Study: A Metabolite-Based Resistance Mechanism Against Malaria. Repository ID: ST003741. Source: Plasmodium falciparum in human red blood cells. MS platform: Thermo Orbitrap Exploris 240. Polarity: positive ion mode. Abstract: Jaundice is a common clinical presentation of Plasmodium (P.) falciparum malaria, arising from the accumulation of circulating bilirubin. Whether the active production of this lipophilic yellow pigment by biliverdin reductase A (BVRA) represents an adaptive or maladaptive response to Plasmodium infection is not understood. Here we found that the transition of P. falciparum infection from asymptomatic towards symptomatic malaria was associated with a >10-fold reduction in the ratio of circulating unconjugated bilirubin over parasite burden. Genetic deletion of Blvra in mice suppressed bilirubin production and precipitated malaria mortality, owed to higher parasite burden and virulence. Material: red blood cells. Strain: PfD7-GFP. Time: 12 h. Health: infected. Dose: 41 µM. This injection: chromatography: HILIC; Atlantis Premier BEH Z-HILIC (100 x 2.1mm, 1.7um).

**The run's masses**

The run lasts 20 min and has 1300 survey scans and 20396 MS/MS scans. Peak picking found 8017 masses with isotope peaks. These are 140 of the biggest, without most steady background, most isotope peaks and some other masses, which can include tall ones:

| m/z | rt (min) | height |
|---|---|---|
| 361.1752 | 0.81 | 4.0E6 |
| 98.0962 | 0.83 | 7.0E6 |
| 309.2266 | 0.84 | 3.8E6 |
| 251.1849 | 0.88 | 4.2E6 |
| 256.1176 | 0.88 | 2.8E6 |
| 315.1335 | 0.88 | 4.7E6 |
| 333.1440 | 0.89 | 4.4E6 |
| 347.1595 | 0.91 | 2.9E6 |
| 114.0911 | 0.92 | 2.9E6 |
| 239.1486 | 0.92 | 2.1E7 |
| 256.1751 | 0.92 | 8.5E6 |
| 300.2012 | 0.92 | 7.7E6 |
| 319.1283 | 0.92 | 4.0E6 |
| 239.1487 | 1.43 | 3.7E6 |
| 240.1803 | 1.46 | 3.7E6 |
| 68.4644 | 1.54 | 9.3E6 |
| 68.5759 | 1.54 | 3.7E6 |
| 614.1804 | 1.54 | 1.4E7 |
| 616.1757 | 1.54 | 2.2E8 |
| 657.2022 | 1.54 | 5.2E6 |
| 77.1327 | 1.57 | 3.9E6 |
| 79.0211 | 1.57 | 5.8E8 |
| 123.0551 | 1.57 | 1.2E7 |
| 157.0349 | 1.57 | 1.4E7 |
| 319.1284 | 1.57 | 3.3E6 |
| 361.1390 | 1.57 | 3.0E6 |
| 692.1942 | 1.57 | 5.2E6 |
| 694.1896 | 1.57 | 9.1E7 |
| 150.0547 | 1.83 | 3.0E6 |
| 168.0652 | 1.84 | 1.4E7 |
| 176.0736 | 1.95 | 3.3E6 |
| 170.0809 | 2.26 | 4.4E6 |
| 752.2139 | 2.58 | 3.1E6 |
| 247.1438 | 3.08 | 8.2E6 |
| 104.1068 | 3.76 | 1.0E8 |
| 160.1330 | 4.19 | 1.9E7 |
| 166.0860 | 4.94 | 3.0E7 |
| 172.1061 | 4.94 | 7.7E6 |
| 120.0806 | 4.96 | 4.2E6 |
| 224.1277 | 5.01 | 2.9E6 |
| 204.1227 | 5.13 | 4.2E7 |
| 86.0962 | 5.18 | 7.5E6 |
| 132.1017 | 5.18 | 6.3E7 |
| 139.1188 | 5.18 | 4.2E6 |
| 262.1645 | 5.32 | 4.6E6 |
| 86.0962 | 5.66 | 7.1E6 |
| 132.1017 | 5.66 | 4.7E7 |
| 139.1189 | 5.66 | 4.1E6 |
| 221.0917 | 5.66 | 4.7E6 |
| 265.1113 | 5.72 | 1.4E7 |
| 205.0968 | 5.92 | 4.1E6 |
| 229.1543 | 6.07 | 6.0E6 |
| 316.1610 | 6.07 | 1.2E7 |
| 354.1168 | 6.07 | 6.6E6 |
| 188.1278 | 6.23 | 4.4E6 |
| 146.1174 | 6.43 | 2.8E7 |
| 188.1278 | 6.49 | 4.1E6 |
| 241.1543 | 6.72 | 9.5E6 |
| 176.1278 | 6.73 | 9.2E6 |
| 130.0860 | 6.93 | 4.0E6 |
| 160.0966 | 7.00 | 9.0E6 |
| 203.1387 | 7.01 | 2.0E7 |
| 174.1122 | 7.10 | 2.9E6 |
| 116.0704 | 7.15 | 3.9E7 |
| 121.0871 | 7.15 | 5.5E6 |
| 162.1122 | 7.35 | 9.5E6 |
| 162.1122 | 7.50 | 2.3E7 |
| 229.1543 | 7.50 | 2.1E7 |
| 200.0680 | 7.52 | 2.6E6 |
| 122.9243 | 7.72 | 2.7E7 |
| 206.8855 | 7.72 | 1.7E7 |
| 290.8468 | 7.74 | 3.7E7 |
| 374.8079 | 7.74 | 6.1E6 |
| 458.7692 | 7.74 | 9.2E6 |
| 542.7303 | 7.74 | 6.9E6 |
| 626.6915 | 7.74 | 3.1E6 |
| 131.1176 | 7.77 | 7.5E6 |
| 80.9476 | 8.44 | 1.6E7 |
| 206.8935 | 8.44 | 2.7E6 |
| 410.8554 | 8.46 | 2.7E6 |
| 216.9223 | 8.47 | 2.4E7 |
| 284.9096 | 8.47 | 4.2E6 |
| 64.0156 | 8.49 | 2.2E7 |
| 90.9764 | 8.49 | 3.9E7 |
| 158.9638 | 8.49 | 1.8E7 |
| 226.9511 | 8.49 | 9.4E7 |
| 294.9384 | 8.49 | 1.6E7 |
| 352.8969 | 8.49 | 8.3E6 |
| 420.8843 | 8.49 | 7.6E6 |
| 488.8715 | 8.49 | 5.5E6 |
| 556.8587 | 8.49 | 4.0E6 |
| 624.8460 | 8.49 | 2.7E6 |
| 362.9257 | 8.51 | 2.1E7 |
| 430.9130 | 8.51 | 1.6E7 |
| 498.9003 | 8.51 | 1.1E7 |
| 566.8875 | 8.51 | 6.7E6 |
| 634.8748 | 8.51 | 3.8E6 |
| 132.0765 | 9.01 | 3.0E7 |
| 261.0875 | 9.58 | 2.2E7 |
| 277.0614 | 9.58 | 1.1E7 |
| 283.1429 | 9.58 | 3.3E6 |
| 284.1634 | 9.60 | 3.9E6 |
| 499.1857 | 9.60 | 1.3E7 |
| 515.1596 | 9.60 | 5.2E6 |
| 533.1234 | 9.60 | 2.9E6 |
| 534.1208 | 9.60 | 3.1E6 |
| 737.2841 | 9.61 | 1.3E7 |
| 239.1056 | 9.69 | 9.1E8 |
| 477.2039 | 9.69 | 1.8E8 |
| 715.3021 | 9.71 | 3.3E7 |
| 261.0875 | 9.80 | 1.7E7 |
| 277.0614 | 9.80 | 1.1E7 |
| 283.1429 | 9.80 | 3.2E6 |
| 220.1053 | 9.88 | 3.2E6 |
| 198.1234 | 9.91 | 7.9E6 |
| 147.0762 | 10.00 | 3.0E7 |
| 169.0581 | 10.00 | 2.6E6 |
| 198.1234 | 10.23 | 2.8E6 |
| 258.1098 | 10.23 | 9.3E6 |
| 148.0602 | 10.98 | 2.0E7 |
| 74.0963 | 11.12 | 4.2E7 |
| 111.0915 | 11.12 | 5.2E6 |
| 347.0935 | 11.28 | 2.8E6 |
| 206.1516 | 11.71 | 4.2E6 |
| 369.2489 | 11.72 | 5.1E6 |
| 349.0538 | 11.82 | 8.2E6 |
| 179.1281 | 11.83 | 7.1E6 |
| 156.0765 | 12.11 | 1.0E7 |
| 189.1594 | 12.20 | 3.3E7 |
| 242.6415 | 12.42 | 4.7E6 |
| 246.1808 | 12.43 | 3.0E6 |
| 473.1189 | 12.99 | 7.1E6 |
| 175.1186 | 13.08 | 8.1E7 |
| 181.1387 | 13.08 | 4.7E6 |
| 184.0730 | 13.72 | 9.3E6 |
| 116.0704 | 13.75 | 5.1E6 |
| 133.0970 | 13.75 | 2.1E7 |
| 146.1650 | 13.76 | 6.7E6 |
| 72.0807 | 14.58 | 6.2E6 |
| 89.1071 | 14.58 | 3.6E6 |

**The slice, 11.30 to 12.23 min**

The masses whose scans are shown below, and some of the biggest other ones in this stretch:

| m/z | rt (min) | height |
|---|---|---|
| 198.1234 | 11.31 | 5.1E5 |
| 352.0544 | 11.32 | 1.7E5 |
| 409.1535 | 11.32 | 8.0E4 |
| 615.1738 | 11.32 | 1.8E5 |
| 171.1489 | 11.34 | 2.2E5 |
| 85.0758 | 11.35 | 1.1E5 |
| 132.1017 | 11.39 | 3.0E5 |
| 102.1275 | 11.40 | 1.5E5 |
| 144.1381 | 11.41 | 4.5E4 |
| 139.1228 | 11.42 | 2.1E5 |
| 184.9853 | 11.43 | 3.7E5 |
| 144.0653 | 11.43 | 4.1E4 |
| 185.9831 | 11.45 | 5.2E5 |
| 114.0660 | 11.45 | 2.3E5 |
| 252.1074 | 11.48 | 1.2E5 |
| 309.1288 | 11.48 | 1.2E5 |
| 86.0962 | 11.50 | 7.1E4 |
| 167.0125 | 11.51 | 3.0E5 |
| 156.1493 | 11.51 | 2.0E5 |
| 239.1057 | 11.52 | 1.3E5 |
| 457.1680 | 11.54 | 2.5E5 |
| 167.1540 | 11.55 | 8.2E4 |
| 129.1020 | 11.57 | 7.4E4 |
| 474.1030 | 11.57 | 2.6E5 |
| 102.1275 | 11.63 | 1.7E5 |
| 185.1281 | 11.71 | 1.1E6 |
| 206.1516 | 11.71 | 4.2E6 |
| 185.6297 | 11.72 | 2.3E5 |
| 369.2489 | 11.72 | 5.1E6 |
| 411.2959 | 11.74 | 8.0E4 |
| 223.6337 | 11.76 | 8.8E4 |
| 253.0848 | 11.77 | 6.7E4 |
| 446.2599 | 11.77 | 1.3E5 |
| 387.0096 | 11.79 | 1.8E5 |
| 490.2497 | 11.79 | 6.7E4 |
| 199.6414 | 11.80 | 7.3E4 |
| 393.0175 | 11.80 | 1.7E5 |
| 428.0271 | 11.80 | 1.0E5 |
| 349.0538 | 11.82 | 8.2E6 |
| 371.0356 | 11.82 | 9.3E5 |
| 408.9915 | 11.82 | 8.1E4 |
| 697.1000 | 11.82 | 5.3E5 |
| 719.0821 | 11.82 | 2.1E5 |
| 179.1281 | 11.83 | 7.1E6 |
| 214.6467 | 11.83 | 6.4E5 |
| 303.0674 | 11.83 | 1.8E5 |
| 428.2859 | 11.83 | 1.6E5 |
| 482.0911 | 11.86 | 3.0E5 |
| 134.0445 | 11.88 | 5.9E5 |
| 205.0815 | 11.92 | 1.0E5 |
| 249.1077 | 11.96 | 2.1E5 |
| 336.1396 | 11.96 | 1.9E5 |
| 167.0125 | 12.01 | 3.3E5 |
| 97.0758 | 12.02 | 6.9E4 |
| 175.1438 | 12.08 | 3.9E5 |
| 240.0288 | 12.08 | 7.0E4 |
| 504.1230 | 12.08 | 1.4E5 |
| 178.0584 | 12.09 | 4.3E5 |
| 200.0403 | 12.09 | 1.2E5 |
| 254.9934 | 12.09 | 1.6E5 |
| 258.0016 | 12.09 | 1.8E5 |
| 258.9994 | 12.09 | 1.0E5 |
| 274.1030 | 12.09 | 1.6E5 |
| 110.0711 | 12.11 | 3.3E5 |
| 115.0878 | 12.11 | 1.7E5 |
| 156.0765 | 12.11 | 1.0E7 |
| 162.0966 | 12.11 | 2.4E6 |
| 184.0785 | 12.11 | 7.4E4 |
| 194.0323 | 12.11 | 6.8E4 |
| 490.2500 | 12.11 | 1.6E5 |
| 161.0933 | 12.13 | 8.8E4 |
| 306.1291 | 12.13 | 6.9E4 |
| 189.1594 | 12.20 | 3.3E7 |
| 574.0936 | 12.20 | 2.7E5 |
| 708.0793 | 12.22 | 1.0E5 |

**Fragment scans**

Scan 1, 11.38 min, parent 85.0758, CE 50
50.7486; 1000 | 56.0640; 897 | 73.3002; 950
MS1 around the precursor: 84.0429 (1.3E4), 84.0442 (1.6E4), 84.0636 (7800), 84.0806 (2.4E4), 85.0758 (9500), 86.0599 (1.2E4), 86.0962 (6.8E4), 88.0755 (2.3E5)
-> Tentative composition C4H9N2+. May be an in-source fragment. Some main peaks are unassigned, so the spectrum may be mixed.

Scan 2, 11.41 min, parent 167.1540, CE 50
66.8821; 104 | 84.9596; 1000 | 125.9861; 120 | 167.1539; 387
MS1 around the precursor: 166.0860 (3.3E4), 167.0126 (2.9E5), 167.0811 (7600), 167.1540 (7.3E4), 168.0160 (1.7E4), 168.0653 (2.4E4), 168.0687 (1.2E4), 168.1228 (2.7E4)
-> Tentative composition C10H19N2+. Some main peaks are unassigned, so the spectrum may be mixed. The spectrum may be mixed.

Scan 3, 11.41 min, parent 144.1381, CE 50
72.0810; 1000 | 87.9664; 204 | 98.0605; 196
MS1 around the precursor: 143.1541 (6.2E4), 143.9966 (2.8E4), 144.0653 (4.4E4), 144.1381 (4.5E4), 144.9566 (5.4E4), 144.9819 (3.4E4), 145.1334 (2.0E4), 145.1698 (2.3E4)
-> Likely formula C8H17NO ([M+H]+, ion C8H18NO+). The spectrum may be mixed.
Annotated peaks: 72.0810: C4H10N+ loss of C4H8O

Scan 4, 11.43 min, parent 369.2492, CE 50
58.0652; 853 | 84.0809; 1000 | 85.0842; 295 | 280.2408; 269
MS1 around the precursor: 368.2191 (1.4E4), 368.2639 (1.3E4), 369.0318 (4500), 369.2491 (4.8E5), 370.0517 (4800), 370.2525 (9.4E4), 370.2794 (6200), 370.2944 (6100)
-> Tentative composition C18H33N4O4+. This scan alone may not settle the call.
Annotated peaks: 84.0809: C5H10N+ | 58.0652: C3H8N+

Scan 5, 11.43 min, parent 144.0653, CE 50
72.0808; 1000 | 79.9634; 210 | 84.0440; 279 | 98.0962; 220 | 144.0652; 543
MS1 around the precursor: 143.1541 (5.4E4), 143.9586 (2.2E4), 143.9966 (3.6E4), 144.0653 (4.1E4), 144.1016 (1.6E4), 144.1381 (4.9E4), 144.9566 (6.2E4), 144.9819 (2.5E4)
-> Likely formula C6H9NO3 ([M+H]+, ion C6H10NO3+). The spectrum may be mixed.
Possible structures for C6H9NO3 [M+H]+ (probability): Trimethadione, CN1C(=O)OC(C)(C)C1=O: 0.41 | other: 0.59
Annotated peaks: 144.0652: precursor | 84.0440: C4H6NO+ loss of C2H4O2 | 72.0808: C4H10N+ loss of C2O3

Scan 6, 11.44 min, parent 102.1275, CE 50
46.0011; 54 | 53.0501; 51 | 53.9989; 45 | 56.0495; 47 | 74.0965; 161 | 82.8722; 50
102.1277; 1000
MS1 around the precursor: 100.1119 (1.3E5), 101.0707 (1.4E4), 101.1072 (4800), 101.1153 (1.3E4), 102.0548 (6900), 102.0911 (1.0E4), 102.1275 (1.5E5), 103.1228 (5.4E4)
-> [M+H]+ of C6H15N; best candidate, uncertain: Triethylamine, CCN(CC)CC.

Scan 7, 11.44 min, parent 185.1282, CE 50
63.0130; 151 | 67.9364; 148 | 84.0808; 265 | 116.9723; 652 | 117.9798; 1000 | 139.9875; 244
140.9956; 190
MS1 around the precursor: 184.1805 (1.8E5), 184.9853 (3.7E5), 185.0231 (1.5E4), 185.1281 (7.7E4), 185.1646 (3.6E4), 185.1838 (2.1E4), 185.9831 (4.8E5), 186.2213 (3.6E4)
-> Ion formula C9H17N2O2+; adduct and structure open. This scan alone may not settle the call. Some main peaks are unassigned, so the spectrum may be mixed. The spectrum may be mixed.

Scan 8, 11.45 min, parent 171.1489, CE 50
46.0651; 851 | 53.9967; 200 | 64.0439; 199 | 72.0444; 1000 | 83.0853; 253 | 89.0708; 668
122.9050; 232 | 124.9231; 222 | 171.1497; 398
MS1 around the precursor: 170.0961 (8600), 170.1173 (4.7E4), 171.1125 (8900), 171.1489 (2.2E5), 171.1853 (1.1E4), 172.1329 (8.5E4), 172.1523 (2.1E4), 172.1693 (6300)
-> [M+H]+ of C9H18N2O, probably 3-Cyclohexyl-1,1-dimethylurea, CN(C)C(=O)NC1CCCCC1. Likely class: Organic carbonic acids and derivatives.
Possible structures for C9H18N2O [M+H]+ (probability): 3-Cyclohexyl-1,1-dimethylurea, CN(C)C(=O)NC1CCCCC1: 0.89 | other: 0.11
Annotated peaks: 171.1497: precursor | 89.0708: C3H9N2O+ loss of C6H10 | 83.0853: C6H11+ (*C1CCCCC1) | 72.0444: C3H6NO+ loss of C6H13N | 53.9967: C2NO+ | 46.0651: C2H8N+

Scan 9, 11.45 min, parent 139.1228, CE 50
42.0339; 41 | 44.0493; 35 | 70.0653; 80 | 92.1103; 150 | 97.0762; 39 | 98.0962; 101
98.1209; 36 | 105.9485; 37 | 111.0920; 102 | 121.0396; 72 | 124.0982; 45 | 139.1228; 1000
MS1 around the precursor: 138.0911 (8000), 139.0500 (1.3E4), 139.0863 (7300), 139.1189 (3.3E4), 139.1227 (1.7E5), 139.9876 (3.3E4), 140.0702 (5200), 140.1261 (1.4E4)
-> Ion formula C8H15N2+; adduct and structure open.
Annotated peaks: 139.1228: precursor | 111.0920: C6H11N2+ loss of C2H4 | 98.0962: C6H12N+ loss of C2H3N | 97.0762: C5H9N2+ loss of C3H6 | 70.0653: C4H8N+ loss of C4H7N | 44.0493: C2H6N+ loss of C6H9N | 42.0339: C2H4N+ loss of C6H11N

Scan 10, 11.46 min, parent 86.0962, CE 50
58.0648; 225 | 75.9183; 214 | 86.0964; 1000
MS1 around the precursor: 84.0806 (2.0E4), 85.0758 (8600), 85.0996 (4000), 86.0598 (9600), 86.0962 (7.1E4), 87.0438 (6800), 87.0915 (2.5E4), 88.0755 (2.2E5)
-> Likely formula C5H11N ([M+H]+, ion C5H12N+). This scan alone may not settle the call.
Possible structures for C5H11N [M+H]+ (probability): Piperidine, C1CCNCC1: 0.12 | 1-propylaziridine, CCCN1CC1: 0.03 | other: 0.85
Annotated peaks: 86.0964: precursor | 58.0648: C3H8N+ loss of C2H4

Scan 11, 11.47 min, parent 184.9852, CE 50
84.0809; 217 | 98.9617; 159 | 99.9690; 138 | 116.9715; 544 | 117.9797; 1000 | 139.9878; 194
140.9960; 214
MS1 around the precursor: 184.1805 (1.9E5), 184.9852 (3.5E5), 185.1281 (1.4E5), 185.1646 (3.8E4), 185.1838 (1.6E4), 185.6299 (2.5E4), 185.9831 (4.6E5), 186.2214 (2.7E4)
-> Likely inorganic or metal-containing ion.

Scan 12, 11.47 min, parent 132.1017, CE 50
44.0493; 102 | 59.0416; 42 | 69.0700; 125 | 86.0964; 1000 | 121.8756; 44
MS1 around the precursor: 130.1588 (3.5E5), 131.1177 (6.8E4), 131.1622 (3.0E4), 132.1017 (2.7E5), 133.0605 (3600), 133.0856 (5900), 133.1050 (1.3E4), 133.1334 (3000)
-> Likely Leucine, CC(C)CC(N)C(=O)O or a close isomer (C6H13NO2, [M+H]+). Likely class: Carboxylic acids and derivatives.
Annotated peaks: 86.0964: C5H12N+ loss of CH2O2 | 69.0700: C5H9+ loss of CH5NO2 | 44.0493: C2H6N+ loss of C4H8O2

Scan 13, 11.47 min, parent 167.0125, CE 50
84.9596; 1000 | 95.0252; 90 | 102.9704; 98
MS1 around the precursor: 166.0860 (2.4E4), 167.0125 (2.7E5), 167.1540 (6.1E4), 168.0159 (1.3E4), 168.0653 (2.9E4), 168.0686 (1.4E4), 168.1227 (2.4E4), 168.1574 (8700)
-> Probably not a sample metabolite as such: calcium adduct ion, CaC5H7N2O2+. This scan alone may not settle the call.

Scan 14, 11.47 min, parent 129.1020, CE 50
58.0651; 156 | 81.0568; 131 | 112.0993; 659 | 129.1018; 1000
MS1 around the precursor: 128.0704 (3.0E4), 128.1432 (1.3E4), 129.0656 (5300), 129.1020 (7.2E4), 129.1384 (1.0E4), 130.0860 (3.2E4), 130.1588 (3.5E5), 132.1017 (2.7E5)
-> Likely formula C6H12N2O ([M+H]+, ion C6H13N2O+).
Possible structures for C6H12N2O [M+H]+ (probability): 1,1,4-trimethylpyrazolidin-1-ium-3-one, CC1C[N+](C)(C)N=C1[O-]: 0.12 | CCC1=NCCCN1O: 0.03 | other: 0.85
Annotated peaks: 129.1018: precursor | 58.0651: C3H8N+ loss of C3H5NO

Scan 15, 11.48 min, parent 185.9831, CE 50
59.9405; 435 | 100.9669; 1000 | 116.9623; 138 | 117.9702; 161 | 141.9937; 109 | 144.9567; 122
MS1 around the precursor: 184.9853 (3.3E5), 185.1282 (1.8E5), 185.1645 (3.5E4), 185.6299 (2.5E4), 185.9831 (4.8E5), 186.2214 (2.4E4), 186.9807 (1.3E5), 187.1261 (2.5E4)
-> Likely inorganic or metal-containing ion.

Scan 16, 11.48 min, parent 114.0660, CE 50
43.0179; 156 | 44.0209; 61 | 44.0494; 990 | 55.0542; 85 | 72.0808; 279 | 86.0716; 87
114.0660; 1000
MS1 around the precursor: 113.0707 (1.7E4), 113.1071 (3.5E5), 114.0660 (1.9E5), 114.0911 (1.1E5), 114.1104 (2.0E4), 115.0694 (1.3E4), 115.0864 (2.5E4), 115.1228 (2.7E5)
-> [M+H]+ of C4H7N3O, probably Creatinine, CN1CC(=O)NC1=N. Likely class: Carboxylic acids and derivatives.
Possible structures for C4H7N3O [M+H]+ (probability): Creatinine, CN1CC(=O)NC1=N: 0.86 | other: 0.14
Annotated peaks: 114.0660: precursor | 86.0716: C3H8N3+ loss of CO | 44.0494: C2H6N+ loss of C2H2N2O | 43.0179: C2H3O+ loss of C2H5N3

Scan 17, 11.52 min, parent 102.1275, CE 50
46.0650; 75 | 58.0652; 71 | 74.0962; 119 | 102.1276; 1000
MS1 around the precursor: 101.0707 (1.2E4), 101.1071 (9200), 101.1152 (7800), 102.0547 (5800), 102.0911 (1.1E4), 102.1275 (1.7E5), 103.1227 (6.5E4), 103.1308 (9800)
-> [M+H]+ of C6H15N, probably Triethylamine, CCN(CC)CC. Likely class: Organonitrogen compounds.
Possible structures for C6H15N [M+H]+ (probability): Triethylamine, CCN(CC)CC: 0.71 | other: 0.29
Annotated peaks: 102.1276: precursor | 74.0962: C4H12N+ loss of C2H4 | 58.0652: C3H8N+ loss of C3H8 | 46.0650: C2H8N+ loss of C4H8

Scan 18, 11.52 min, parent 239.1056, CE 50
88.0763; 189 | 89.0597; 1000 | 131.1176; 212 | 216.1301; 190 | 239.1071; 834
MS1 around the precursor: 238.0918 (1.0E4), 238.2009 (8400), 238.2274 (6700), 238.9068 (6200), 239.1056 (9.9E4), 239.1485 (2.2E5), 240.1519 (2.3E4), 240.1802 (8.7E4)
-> Likely 4-(2-Hydroxyethyl)-1-piperazineethanesulfonic acid, O=S(=O)(O)CCN1CCN(CCO)CC1 or a close isomer (C8H18N2O4S, [M+H]+). Likely class: Diazinanes. The spectrum may be mixed.
Possible structures for C8H18N2O4S [M+H]+ (probability): 4-(2-Hydroxyethyl)-1-piperazineethanesulfonic acid, O=S(=O)(O)CCN1CCN(CCO)CC1: 0.37 | other: 0.63
Annotated peaks: 239.1071: precursor | 131.1176: C6H15N2O+ | 89.0597: C4H9O2+ | 88.0763: C4H10NO+

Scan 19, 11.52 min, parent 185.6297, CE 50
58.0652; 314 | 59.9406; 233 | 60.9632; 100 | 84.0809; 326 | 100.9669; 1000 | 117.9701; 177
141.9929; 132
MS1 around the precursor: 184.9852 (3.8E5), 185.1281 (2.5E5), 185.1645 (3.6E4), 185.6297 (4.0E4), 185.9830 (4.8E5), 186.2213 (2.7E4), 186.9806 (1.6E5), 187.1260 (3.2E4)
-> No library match. No formula scored well. The spectrum may be mixed.

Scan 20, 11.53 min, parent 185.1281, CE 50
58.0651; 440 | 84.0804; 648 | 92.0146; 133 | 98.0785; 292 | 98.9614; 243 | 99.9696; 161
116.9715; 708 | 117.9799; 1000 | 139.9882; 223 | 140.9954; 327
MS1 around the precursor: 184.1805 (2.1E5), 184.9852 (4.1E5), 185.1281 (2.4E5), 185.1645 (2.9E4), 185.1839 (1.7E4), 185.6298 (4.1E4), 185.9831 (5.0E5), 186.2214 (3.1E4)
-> Likely multiply charged ion. Another ion of the same compound would help confirm this. The spectrum may be mixed.

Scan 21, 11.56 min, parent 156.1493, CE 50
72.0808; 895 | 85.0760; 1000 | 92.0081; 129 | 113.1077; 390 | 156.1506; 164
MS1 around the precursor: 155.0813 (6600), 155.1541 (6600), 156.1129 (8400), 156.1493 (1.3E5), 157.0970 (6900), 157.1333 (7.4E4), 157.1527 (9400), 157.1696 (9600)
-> Likely formula C8H17N3 ([M+H]+, ion C8H18N3+).
Annotated peaks: 156.1506: precursor | 113.1077: C6H13N2+ loss of C2H5N | 85.0760: C4H9N2+ loss of C4H9N | 72.0808: C4H10N+ loss of C4H8N2

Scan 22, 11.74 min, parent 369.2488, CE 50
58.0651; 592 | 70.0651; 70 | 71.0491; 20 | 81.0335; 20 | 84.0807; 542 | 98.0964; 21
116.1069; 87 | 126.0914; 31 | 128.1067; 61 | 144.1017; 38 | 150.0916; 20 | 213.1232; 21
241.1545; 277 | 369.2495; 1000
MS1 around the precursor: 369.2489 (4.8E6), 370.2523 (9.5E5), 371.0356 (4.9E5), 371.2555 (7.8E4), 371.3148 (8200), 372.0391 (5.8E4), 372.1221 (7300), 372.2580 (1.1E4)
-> Tentative composition C18H33N4O4+.
Annotated peaks: 369.2495: precursor | 241.1545: C12H21N2O3+ | 144.1017: C7H14NO2+ | 128.1067: C7H14NO+ | 126.0914: C7H12NO+ | 116.1069: C6H14NO+ | 84.0807: C5H10N+ | 70.0651: C4H8N+ | 58.0651: C3H8N+

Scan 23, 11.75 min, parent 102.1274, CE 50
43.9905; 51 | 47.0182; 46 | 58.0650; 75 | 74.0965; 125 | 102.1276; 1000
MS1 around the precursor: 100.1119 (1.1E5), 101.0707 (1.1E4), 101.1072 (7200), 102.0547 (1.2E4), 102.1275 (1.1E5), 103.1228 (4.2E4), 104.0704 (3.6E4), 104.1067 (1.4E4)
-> Ion formula C6H16N+; adduct and structure open. Likely class: Organonitrogen compounds. May be an in-source fragment.
Annotated peaks: 102.1276: precursor | 74.0965: C4H12N+ loss of C2H4 | 58.0650: C3H8N+ loss of C3H8

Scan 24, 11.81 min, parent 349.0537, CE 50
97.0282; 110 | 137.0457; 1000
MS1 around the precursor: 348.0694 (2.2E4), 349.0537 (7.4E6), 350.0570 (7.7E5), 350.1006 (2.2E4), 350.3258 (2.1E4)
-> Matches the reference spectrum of Inosine-5'-monophosphate. Formula C10H13N4O8P, ion [M+H]+, structure O=P(O)(O)OCC1OC(n2cnc3c(O)ncnc32)C(O)C1O. Compound class: Purine nucleotides.
Annotated peaks: 137.0457: C5H5N4O+ (*n1cnc2c(O)ncnc21) | 97.0282: C5H5O2+

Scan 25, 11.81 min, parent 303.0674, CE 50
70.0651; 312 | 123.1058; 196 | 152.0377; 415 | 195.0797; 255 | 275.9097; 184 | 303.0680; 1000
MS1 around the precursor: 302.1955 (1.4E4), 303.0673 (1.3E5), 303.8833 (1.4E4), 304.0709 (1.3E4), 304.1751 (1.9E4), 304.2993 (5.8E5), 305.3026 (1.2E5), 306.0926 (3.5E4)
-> Ion formula C8H19N2O6S2+; adduct and structure open. Likely class: Diazinanes.
Annotated peaks: 303.0680: precursor | 195.0797: C6H15N2O3S+ | 152.0377: C4H10NO3S+ | 70.0651: C4H8N+

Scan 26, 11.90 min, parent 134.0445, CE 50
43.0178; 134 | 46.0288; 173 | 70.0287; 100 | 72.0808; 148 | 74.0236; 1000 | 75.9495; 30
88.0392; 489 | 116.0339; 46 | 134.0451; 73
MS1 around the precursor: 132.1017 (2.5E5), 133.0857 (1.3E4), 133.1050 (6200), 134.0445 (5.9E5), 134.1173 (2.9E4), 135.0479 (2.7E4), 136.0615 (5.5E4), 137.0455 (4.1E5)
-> [M+H]+ of Aspartic acid (C4H7NO4); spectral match. NC(CC(=O)O)C(=O)O Regioisomers cannot be ruled out by MS2. (Organic acids and derivatives > Carboxylic acids and derivatives).
Annotated peaks: 134.0451: precursor | 116.0339: C4H6NO3+ loss of H2O | 88.0392: C3H6NO2+ loss of CH2O2 | 74.0236: C2H4NO2+ loss of C2H4O2 | 70.0287: C3H4NO+ loss of CH2O2 + H2O | 46.0288: CH4NO+ loss of C3H4O3 | 43.0178: C2H3O+ loss of C2H5NO3

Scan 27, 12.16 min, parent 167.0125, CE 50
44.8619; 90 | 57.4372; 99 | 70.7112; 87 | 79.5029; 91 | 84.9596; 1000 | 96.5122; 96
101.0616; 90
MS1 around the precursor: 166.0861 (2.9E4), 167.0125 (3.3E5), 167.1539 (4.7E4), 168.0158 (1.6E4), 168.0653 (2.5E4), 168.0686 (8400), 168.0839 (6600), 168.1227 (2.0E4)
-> Probably not a sample metabolite as such: calcium adduct ion, CaC5H7N2O2+. This scan alone may not settle the call.

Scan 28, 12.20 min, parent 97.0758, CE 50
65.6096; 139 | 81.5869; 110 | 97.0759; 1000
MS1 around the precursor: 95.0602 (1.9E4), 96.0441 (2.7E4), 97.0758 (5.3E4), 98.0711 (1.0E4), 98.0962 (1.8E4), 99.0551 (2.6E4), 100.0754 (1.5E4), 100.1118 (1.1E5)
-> Tentative composition C5H9N2+. May be an in-source fragment.

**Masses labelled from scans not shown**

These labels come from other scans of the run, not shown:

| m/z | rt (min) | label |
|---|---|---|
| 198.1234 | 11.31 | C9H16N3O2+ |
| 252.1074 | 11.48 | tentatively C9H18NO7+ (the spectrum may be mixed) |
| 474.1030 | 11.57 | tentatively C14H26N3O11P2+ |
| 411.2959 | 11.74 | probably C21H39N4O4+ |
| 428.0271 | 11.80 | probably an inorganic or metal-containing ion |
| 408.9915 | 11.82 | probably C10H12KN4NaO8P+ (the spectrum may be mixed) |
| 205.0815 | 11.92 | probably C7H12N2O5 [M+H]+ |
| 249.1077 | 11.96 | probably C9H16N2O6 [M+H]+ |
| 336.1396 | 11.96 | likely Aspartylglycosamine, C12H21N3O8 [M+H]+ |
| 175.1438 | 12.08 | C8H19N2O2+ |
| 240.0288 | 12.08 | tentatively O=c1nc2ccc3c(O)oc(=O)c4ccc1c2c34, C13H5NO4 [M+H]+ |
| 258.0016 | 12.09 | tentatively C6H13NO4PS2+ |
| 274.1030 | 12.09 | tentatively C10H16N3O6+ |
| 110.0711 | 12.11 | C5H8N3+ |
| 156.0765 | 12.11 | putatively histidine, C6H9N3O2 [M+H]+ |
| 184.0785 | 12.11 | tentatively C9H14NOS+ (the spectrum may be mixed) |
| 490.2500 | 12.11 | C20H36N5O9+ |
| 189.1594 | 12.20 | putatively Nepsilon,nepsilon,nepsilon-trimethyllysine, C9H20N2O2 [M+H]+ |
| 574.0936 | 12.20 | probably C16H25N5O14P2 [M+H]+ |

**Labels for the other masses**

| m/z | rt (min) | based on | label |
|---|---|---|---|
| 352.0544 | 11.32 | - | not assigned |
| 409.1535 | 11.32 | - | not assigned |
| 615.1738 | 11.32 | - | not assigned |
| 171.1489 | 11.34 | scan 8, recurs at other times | likely 3-Cyclohexyl-1,1-dimethylurea, C9H18N2O [M+H]+ (perhaps background, or a peak's tail) |
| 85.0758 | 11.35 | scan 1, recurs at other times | tentatively C4H9N2+ (the spectrum may be mixed) (perhaps background, or a peak's tail) |
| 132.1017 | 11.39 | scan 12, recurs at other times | likely Leucine or an isomer, C6H13NO2 [M+H]+ (perhaps background, or a peak's tail) |
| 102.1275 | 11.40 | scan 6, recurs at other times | tentatively Triethylamine, C6H15N [M+H]+, usually a lab contaminant (perhaps background, or a peak's tail) |
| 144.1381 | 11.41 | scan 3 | probably C8H17NO [M+H]+ (the spectrum may be mixed) |
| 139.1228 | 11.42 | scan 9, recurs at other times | C8H15N2+ (perhaps background, or a peak's tail) |
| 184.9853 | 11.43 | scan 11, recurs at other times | probably an inorganic or metal-containing ion (perhaps background, or a peak's tail) |
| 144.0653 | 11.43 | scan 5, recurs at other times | probably C6H9NO3 [M+H]+ (the spectrum may be mixed) (perhaps background, or a peak's tail) |
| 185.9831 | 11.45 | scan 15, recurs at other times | probably an inorganic or metal-containing ion (perhaps background, or a peak's tail) |
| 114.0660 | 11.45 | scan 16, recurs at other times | likely Creatinine, C4H7N3O [M+H]+ (perhaps background, or a peak's tail) |
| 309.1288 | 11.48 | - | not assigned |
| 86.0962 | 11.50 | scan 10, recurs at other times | probably C5H11N [M+H]+ (perhaps background, or a peak's tail) |
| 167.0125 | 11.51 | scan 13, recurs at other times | probably a calcium adduct ion (perhaps background, or a peak's tail) |
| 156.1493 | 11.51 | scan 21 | probably C8H17N3 [M+H]+ |
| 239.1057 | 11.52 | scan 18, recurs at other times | likely 4-(2-Hydroxyethyl)-1-piperazineethanesulfonic acid or an isomer, C8H18N2O4S [M+H]+ (the spectrum may be mixed), usually a lab contaminant (perhaps background, or a peak's tail) |
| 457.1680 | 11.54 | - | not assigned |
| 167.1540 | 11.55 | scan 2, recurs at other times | tentatively C10H19N2+ (the spectrum may be mixed) (perhaps background, or a peak's tail) |
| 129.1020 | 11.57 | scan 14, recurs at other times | probably C6H12N2O [M+H]+ (perhaps background, or a peak's tail) |
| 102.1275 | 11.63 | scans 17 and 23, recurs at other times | likely Triethylamine, C6H15N [M+H]+, usually a lab contaminant (perhaps background, or a peak's tail) |
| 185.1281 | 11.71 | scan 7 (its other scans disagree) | probably C9H17N2O2+ (the spectrum may be mixed) |
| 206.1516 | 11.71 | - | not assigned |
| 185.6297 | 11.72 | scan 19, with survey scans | probably an isotope peak of 185.1281 |
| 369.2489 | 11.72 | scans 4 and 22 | tentatively C18H33N4O4+ |
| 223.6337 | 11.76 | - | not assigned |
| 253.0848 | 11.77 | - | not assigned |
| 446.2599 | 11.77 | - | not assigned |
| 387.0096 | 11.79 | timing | probably [M+K]+ of the molecule that gives 349.0538 (putatively Inosine-5'-monophosphate) |
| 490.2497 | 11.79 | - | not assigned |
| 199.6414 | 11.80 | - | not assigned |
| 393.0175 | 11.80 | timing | probably [M+2Na-H]+ of the molecule that gives 349.0538 (putatively Inosine-5'-monophosphate) |
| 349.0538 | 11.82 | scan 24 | putatively Inosine-5'-monophosphate, C10H13N4O8P [M+H]+ |
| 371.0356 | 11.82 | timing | probably [M+Na]+ of the molecule that gives 349.0538 (putatively Inosine-5'-monophosphate) |
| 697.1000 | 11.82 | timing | probably [2M+H]+ of the molecule that gives 349.0538 (putatively Inosine-5'-monophosphate) |
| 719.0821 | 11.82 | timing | probably [2M+Na]+ of the molecule that gives 349.0538 (putatively Inosine-5'-monophosphate) |
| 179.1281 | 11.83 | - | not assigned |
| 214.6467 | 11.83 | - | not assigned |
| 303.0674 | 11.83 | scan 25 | C8H19N2O6S2+ |
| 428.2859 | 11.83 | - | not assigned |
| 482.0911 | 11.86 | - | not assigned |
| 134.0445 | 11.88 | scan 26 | putatively Aspartic acid, C4H7NO4 [M+H]+ |
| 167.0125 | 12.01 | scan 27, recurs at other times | probably a calcium adduct ion (perhaps background, or a peak's tail) |
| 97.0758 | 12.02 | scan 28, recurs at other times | tentatively C5H9N2+ (perhaps background, or a peak's tail) |
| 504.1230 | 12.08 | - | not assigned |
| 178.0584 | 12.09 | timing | probably [M+Na]+ of the molecule that gives 156.0765 (putatively histidine) |
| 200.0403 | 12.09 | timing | probably [M+2Na-H]+ of the molecule that gives 156.0765 (putatively histidine) |
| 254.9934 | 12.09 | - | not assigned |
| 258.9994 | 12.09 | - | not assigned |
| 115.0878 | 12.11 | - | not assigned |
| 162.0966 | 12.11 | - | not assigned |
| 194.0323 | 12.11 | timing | probably [M+K]+ of the molecule that gives 156.0765 (putatively histidine) |
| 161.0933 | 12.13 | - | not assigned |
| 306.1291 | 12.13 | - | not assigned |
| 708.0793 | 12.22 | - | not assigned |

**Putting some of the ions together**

- At 11.82 min, 6 masses probably come from one molecule, putatively Inosine-5'-monophosphate (C10H13N4O8P): 349.0538 [M+H]+, 371.0356 [M+Na]+, 387.0096 [M+K]+, 393.0175 [M+2Na-H]+, 697.1000 [2M+H]+ and 719.0821 [2M+Na]+.
- At 12.11 min, 4 masses probably come from one molecule, putatively histidine (C6H9N3O2): 156.0765 [M+H]+, 178.0584 [M+Na]+, 194.0323 [M+K]+ and 200.0403 [M+2Na-H]+.